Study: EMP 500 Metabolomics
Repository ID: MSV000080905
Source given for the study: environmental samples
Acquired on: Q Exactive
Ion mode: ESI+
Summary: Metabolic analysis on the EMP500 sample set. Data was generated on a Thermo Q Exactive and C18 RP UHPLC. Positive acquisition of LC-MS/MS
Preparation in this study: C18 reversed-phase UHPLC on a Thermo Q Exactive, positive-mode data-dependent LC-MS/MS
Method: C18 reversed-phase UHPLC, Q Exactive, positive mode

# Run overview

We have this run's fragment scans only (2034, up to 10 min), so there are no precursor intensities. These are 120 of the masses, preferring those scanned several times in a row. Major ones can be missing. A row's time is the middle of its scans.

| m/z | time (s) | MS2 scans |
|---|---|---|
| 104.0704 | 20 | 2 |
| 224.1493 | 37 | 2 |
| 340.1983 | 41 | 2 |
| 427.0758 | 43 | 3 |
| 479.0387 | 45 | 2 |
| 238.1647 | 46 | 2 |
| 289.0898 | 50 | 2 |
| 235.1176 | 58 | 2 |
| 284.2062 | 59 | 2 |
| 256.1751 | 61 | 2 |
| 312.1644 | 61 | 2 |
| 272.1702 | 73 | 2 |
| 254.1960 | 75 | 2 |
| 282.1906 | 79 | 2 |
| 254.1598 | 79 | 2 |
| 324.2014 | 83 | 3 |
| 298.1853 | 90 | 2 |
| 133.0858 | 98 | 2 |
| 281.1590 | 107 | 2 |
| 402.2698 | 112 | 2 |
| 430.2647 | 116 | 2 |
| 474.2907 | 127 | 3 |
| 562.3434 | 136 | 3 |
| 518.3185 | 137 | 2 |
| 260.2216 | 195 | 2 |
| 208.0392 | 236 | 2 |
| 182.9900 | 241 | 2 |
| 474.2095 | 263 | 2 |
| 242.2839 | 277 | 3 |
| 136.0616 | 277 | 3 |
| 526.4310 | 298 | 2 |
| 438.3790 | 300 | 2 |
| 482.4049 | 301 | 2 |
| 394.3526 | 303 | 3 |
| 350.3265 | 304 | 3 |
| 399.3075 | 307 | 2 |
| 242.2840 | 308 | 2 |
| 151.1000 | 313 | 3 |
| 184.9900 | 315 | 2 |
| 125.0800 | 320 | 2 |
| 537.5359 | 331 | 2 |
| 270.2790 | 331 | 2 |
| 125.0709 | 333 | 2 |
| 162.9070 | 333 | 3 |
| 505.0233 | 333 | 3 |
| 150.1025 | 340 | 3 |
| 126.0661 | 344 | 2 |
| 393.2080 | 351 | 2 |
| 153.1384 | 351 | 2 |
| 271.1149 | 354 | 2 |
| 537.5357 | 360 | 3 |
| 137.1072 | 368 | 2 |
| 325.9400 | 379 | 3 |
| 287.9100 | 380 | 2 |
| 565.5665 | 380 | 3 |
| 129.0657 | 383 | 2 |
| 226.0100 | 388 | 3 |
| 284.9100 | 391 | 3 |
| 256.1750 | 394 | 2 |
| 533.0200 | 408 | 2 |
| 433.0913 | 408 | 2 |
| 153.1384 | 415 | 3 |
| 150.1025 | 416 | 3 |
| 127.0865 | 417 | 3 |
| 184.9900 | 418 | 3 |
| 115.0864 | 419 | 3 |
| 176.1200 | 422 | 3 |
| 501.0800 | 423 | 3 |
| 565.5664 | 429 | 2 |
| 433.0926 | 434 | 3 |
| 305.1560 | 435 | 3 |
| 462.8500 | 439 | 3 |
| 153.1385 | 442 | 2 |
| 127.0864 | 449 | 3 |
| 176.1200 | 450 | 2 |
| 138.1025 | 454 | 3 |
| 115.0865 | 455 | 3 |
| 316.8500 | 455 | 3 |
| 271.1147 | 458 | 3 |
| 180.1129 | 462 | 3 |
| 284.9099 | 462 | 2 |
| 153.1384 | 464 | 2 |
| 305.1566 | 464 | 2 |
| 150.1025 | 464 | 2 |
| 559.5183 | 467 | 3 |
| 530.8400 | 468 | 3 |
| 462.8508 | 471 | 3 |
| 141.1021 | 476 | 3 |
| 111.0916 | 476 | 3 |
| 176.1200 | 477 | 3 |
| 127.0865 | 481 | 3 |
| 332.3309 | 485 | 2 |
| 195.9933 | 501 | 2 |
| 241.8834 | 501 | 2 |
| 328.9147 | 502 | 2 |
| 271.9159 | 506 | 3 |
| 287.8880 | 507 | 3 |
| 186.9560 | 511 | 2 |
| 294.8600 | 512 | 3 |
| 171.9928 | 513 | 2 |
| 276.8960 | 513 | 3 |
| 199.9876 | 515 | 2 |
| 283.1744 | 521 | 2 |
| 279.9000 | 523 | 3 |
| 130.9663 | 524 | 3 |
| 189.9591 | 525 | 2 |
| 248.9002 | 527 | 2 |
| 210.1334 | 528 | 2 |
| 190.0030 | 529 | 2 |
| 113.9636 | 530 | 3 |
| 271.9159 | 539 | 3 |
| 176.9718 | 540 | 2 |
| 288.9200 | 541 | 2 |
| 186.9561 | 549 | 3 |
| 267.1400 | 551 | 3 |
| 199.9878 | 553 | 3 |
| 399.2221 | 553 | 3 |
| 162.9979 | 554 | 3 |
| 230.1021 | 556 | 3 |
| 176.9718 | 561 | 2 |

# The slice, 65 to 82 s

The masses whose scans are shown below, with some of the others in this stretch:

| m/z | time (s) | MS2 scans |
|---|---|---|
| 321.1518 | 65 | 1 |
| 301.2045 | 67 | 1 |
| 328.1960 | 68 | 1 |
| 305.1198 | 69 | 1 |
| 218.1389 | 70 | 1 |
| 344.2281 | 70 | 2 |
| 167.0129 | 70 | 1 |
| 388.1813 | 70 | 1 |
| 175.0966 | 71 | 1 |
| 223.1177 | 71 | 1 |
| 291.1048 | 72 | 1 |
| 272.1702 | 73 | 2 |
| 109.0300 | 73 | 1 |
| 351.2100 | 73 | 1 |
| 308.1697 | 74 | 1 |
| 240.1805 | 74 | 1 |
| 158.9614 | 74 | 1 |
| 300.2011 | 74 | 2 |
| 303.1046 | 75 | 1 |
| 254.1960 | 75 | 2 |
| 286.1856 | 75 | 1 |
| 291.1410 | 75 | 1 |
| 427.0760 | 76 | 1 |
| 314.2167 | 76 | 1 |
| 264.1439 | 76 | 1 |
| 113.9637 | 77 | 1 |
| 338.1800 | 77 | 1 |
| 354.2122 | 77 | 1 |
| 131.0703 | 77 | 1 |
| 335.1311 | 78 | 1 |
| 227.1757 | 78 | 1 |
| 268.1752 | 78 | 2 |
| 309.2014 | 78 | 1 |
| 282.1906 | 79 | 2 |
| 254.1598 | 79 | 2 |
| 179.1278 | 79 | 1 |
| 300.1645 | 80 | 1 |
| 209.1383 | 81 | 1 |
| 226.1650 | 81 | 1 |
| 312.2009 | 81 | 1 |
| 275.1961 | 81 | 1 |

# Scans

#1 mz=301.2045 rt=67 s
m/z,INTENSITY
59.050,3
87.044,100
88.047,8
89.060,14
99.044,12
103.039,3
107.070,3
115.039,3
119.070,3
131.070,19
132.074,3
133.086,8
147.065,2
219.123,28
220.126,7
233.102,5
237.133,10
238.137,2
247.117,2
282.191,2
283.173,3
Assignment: [M+NH4]+ of C12H26O7; best candidate, uncertain: Hexaethylene glycol, OCCOCCOCCOCCOCCOCCO. What was isolated is the M+1 isotope of that ion. Confidence 0.54.

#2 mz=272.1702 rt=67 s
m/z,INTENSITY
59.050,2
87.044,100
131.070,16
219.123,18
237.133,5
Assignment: Likely formula C10H22O7 ([M+NH4]+, ion C10H26NO7+). Confidence 0.83.
Peak formulas, by exact mass: 87.044 = C4H7O2+ | 131.070 = C6H11O3+ | 219.123 = C10H19O5+ (loss of 2 H2O + NH3) | 237.133 = C10H21O6+ (loss of H2O + NH3)

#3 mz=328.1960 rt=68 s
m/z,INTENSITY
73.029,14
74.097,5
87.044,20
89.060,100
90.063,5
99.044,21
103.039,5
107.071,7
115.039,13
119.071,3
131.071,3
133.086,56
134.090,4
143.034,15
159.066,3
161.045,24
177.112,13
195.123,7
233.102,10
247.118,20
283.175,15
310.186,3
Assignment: Tentative composition C13H30NO8+. Confidence 0.71.
Structure candidates for C13H26O8 [M+NH4]+, most likely first: O=COCCOCCOCCOCCOCCOCCO: 34% | O=C(O)CCOCCOCCOCCOCCOCCO: 3% | other: 63%
Peak formulas, by exact mass: 73.029 = C3H5O2+ | 87.044 = C4H7O2+ | 89.060 = C4H9O2+ | 99.044 = C5H7O2+ | 103.039 = C4H7O3+ | 107.071 = C4H11O3+ | 115.039 = C5H7O3+ | 143.034 = C6H7O4+ | 161.045 = C6H9O5+ | 177.112 = C8H17O4+ | 195.123 = C8H19O5+ | 233.102 = C10H17O6+ | 247.118 = C11H19O6+ | 283.175 = C12H27O7+ (loss of CH3NO)

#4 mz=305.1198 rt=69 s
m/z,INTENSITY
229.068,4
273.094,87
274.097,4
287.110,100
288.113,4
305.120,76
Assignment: Tentative composition C11H22NaO8+. Another ion of the same compound would help confirm this. Confidence 0.62.
Peak formulas, by exact mass: 229.068 = C8H14NaO6+ (loss of C3H8O2) | 273.094 = C10H18NaO7+ (loss of CH4O) | 287.110 = C11H20NaO7+ (loss of H2O) | 305.120 = precursor

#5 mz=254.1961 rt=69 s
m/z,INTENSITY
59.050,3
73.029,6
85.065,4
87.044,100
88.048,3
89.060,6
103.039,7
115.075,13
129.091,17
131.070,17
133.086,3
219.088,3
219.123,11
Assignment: Likely formula C11H24O5 ([M+NH4]+, ion C11H28NO5+). Confidence 0.72.
Peak formulas, by exact mass: 73.029 = C3H5O2+ | 85.065 = C5H9O+ | 87.044 = C4H7O2+ | 89.060 = C4H9O2+ | 103.039 = C4H7O3+ | 115.075 = C6H11O2+ | 129.091 = C7H13O2+ | 131.070 = C6H11O3+

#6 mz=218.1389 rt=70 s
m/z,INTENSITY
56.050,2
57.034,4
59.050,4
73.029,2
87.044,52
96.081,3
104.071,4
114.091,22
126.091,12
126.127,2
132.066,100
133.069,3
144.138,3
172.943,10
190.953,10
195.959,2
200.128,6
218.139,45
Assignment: Ion formula C10H20NO4+; adduct and structure open. Confidence 0.99.
Peak formulas, by exact mass: 59.050 = C3H7O+ | 87.044 = C4H7O2+ | 104.071 = C4H10NO2+ | 114.091 = C6H12NO+ | 126.091 = C7H12NO+ (loss of C3H8O3) | 132.066 = C5H10NO3+ (loss of C5H10O) | 200.128 = C10H18NO3+ (loss of H2O) | 218.139 = precursor

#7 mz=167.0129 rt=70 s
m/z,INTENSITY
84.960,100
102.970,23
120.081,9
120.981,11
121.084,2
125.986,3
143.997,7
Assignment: Probably not a sample metabolite as such: calcium adduct ion, CaC5H7N2O2+. Confidence 0.86.

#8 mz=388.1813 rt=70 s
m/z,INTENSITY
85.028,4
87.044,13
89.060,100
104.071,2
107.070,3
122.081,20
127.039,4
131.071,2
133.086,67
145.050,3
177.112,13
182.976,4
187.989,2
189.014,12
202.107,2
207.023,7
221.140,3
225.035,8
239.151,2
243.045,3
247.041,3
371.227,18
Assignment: By mass alone: 122.081 C4H12NO3+, 89.060 C4H9O2+, 87.044 C4H7O2+.

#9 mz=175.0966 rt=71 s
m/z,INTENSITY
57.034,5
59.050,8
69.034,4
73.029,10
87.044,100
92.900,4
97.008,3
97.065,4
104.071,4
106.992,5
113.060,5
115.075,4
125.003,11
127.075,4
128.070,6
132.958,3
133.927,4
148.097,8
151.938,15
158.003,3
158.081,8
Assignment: Likely formula C8H14O4 ([M+H]+, ion C8H15O4+). Confidence 0.74.
Structure candidates for C8H14O4 [M+H]+, most likely first: Fructone, CCOC(=O)CC1(C)OCCO1: 35% | propyl 1,4-dioxane-2-carboxylate, CCCOC(=O)C1COCCO1: 13% | propan-2-yl 1,4-dioxane-2-carboxylate, CC(C)OC(=O)C1COCCO1: 4% | other: 48%
Peak formulas, by exact mass: 57.034 = C3H5O+ | 59.050 = C3H7O+ | 69.034 = C4H5O+ | 73.029 = C3H5O2+ | 87.044 = C4H7O2+ (loss of C4H8O2) | 97.065 = C6H9O+ (loss of C2H6O3) | 113.060 = C6H9O2+ (loss of C2H6O2)

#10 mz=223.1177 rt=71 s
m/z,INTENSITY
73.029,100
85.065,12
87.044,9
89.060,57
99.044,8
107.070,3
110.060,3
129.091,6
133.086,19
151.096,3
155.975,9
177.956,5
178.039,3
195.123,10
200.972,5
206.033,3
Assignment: Tentatively 2-[2-[2-(2-hydroxyethoxy)ethoxy]ethoxy]ethyl formate, O=COCCOCCOCCOCCO or a related isomer (C9H18O6, [M+H]+). Confidence 0.52. Likely class: Carboxylic acids and derivatives.
Structure candidates for C9H18O6 [M+H]+, most likely first: 2-[2-[2-(2-hydroxyethoxy)ethoxy]ethoxy]ethyl formate, O=COCCOCCOCCOCCO: 44% | other: 56%
Peak formulas, by exact mass: 73.029 = C3H5O2+ | 85.065 = C5H9O+ | 87.044 = C4H7O2+ | 89.060 = C4H9O2+ | 99.044 = C5H7O2+ | 129.091 = C7H13O2+ (loss of C2H6O4) | 195.123 = C8H19O5+ (loss of CO)

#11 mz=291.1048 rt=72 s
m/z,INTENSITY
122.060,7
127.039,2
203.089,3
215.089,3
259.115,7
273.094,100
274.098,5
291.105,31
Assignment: Tentative composition C10H20NaO8+. Another ion of the same compound would help confirm this. Confidence 0.84.
Peak formulas, by exact mass: 273.094 = C10H18NaO7+ (loss of H2O) | 291.105 = precursor

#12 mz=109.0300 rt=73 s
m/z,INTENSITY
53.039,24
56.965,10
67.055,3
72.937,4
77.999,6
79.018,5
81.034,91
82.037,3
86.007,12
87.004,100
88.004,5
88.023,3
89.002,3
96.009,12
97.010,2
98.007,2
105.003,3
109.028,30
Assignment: Likely formula C6H4O2 ([M+H]+, ion C6H5O2+).

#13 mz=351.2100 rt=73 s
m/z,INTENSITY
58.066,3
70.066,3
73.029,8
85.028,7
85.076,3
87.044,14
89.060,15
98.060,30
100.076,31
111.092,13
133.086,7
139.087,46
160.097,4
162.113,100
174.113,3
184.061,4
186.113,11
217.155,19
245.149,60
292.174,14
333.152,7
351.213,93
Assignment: By mass alone: 139.087 C7H11N2O+, 111.092 C6H11N2+, 100.076 C5H10NO+, 89.060 C4H9O2+, 87.044 C4H7O2+, 85.028 C4H5O2+, 73.029 C3H5O2+.

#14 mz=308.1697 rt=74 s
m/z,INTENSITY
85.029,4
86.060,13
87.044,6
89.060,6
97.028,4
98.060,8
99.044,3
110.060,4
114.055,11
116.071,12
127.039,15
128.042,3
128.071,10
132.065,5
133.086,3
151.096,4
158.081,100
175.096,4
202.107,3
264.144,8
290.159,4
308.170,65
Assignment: Tentative composition C13H26NO7+. The call may need more than this one scan. Confidence 0.61.
Peak formulas, by exact mass: 86.060 = C4H8NO+ | 87.044 = C4H7O2+ | 89.060 = C4H9O2+ | 97.028 = C5H5O2+ | 98.060 = C5H8NO+ | 110.060 = C6H8NO+ | 114.055 = C5H8NO2+ | 116.071 = C5H10NO2+ | 127.039 = C6H7O3+ | 128.071 = C6H10NO2+ | 132.065 = C5H10NO3+ | 151.096 = C6H15O4+ | 158.081 = C7H12NO3+ | 264.144 = C11H22NO6+ (loss of C2H4O) | 308.170 = precursor

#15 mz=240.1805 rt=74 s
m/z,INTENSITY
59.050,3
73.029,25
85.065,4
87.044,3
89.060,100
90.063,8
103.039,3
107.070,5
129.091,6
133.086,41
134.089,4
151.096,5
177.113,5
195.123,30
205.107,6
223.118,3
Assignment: [M+NH4]+ of C10H22O5; best candidate, uncertain: 3,6,9,12-Tetraoxatetradecan-1-ol, CCOCCOCCOCCOCCO. Confidence 0.54. Likely class: Organooxygen compounds.
Structure candidates for C10H22O5 [M+NH4]+, most likely first: 3,6,9,12-Tetraoxatetradecan-1-ol, CCOCCOCCOCCOCCO: 54% | other: 46%
Peak formulas, by exact mass: 73.029 = C3H5O2+ | 85.065 = C5H9O+ | 89.060 = C4H9O2+ | 107.070 = C4H11O3+ | 129.091 = C7H13O2+ | 151.096 = C6H15O4+ (loss of C4H11NO) | 177.113 = C8H17O4+ | 195.123 = C8H19O5+ (loss of C2H7N)

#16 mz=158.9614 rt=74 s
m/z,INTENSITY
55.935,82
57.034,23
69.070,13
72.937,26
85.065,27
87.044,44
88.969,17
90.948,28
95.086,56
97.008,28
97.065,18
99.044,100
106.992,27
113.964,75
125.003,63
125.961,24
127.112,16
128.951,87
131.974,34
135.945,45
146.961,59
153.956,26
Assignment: Likely salt cluster ion. Confidence 0.96.

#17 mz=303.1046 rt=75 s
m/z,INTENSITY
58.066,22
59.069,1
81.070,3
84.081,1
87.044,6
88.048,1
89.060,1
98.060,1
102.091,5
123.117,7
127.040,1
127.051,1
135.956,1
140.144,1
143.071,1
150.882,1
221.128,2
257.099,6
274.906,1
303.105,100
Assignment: Tentative composition C9H15N6O6+. Possibly formed in the source. Confidence 0.65.
Peak formulas, by exact mass: 58.066 = C3H8N+ | 84.081 = C5H10N+ | 87.044 = C4H7O2+ | 89.060 = C4H9O2+ | 98.060 = C5H8NO+ | 102.091 = C5H12NO+ | 257.099 = C8H13N6O4+ (loss of CH2O2) | 303.105 = precursor

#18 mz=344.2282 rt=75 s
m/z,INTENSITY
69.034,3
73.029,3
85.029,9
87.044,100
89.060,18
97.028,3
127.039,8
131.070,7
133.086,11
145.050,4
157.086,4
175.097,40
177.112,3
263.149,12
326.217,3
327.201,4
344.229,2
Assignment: [M+NH4]+ of C14H30O8, probably heptaethylene glycol, OCCOCCOCCOCCOCCOCCOCCO. Confidence 0.83. Likely class: Organooxygen compounds.
Structure candidates for C14H30O8 [M+NH4]+, most likely first: heptaethylene glycol, OCCOCCOCCOCCOCCOCCOCCO: 83% | other: 17%
Peak formulas, by exact mass: 85.029 = C4H5O2+ | 87.044 = C4H7O2+ | 89.060 = C4H9O2+ | 127.039 = C6H7O3+ | 131.070 = C6H11O3+ | 175.097 = C8H15O4+ | 263.149 = C12H23O6+ | 344.229 = precursor

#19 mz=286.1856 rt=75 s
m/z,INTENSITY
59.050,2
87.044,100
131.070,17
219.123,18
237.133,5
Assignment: Likely formula C11H24O7 ([M+NH4]+, ion C11H28NO7+). Confidence 0.71.
Structure candidates for C11H24O7 [M+NH4]+, most likely first: COC(O)COCCOCCOCCOCCO: 15% | other: 85%
Peak formulas, by exact mass: 87.044 = C4H7O2+ | 131.070 = C6H11O3+ | 219.123 = C10H19O5+ | 237.133 = C10H21O6+

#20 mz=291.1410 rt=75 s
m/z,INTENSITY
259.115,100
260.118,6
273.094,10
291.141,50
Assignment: Elutes with scan 19, and the two masses fit one molecule, C11H24O7, as [M+NH4]+ there and [M+Na]+ here. So this ion is probably C11H24NaO7+.
Peak formulas, by exact mass: 259.115 = C10H20NaO6+ (loss of CH4O) | 291.141 = precursor

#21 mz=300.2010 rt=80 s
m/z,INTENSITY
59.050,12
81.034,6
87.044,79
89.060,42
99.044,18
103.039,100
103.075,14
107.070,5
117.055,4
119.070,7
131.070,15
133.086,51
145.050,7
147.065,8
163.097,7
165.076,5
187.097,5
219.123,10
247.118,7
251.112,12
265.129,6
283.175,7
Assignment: Tentative composition C12H30NO7+. Another ion of the same compound would help confirm this. Confidence 0.84.
Peak formulas, by exact mass: 59.050 = C3H7O+ | 81.034 = C5H5O+ | 87.044 = C4H7O2+ | 89.060 = C4H9O2+ | 99.044 = C5H7O2+ | 103.039 = C4H7O3+ | 103.075 = C5H11O2+ | 107.070 = C4H11O3+ | 117.055 = C5H9O3+ | 119.070 = C5H11O3+ | 131.070 = C6H11O3+ | 145.050 = C6H9O4+ | 147.065 = C6H11O4+ | 163.097 = C7H15O4+ | 165.076 = C6H13O5+ | 187.097 = C9H15O4+ | 219.123 = C10H19O5+ | 283.175 = C12H27O7+ (loss of NH3)

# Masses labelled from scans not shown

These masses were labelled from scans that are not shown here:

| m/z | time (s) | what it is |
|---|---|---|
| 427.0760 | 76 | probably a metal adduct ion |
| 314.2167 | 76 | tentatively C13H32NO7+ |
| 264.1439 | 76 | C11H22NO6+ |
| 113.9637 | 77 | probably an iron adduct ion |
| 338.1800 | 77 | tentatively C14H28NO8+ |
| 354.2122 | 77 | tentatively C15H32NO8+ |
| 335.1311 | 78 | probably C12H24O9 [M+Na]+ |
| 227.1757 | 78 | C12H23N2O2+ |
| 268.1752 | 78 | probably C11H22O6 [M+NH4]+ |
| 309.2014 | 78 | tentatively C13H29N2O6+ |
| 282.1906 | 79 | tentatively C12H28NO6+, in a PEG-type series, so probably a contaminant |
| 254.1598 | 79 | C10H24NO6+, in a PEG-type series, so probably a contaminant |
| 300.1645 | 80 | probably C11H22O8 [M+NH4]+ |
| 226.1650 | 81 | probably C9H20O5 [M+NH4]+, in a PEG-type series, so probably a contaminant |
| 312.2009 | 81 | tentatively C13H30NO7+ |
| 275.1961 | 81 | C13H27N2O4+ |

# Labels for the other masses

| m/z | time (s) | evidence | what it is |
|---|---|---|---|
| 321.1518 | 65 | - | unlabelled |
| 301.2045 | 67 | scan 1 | perhaps an isotope peak of C12H30NO7+ |
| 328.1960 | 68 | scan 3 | tentatively C13H30NO8+ |
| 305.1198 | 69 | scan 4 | tentatively C11H22NaO8+ |
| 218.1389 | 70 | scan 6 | C10H20NO4+ |
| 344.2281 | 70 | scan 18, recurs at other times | likely heptaethylene glycol, C14H30O8 [M+NH4]+, usually a lab contaminant (perhaps background, or a peak's tail) |
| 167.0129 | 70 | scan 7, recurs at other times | probably a calcium adduct ion (perhaps background, or a peak's tail) |
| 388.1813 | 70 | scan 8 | unlabelled |
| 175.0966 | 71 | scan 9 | probably C8H14O4 [M+H]+ |
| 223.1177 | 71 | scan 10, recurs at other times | tentatively 2-[2-[2-(2-hydroxyethoxy)ethoxy]ethoxy]ethyl formate or an isomer, C9H18O6 [M+H]+, usually a lab contaminant (perhaps background, or a peak's tail) |
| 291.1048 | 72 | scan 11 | tentatively C10H20NaO8+ |
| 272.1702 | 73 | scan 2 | probably C10H22O7 [M+NH4]+ |
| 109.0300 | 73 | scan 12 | probably C6H4O2 [M+H]+ |
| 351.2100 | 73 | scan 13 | unlabelled |
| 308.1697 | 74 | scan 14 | tentatively C13H26NO7+ |
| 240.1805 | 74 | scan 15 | tentatively 3,6,9,12-Tetraoxatetradecan-1-ol, C10H22O5 [M+NH4]+, usually a lab contaminant |
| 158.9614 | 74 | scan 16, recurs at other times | probably a salt cluster ion (perhaps background, or a peak's tail) |
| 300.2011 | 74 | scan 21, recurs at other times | tentatively C12H30NO7+ (perhaps background, or a peak's tail) |
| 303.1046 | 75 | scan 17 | tentatively C9H15N6O6+ |
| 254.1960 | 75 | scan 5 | probably C11H24O5 [M+NH4]+ |
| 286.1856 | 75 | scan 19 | probably C11H24O7 [M+NH4]+ |
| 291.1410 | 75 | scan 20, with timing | probably [M+Na]+ of the molecule that gives 286.1856 (C11H24O7) |
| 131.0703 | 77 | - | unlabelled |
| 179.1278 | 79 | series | likely an ethoxylated polymer, one of a series 44.026 Da apart in neutral mass |
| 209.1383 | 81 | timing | probably [M+H]+ of the molecule that gives 226.1650 (C9H20O5), in a PEG-type series, so probably a contaminant |

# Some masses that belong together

- At 75 s, 2 masses probably come from one molecule, C11H24O7: 286.1856 [M+NH4]+ and 291.1410 [M+Na]+.
- At 81 s, 2 masses probably come from one molecule, C9H20O5, in a PEG-type series, so probably a contaminant: 226.1650 [M+NH4]+ and 209.1383 [M+H]+.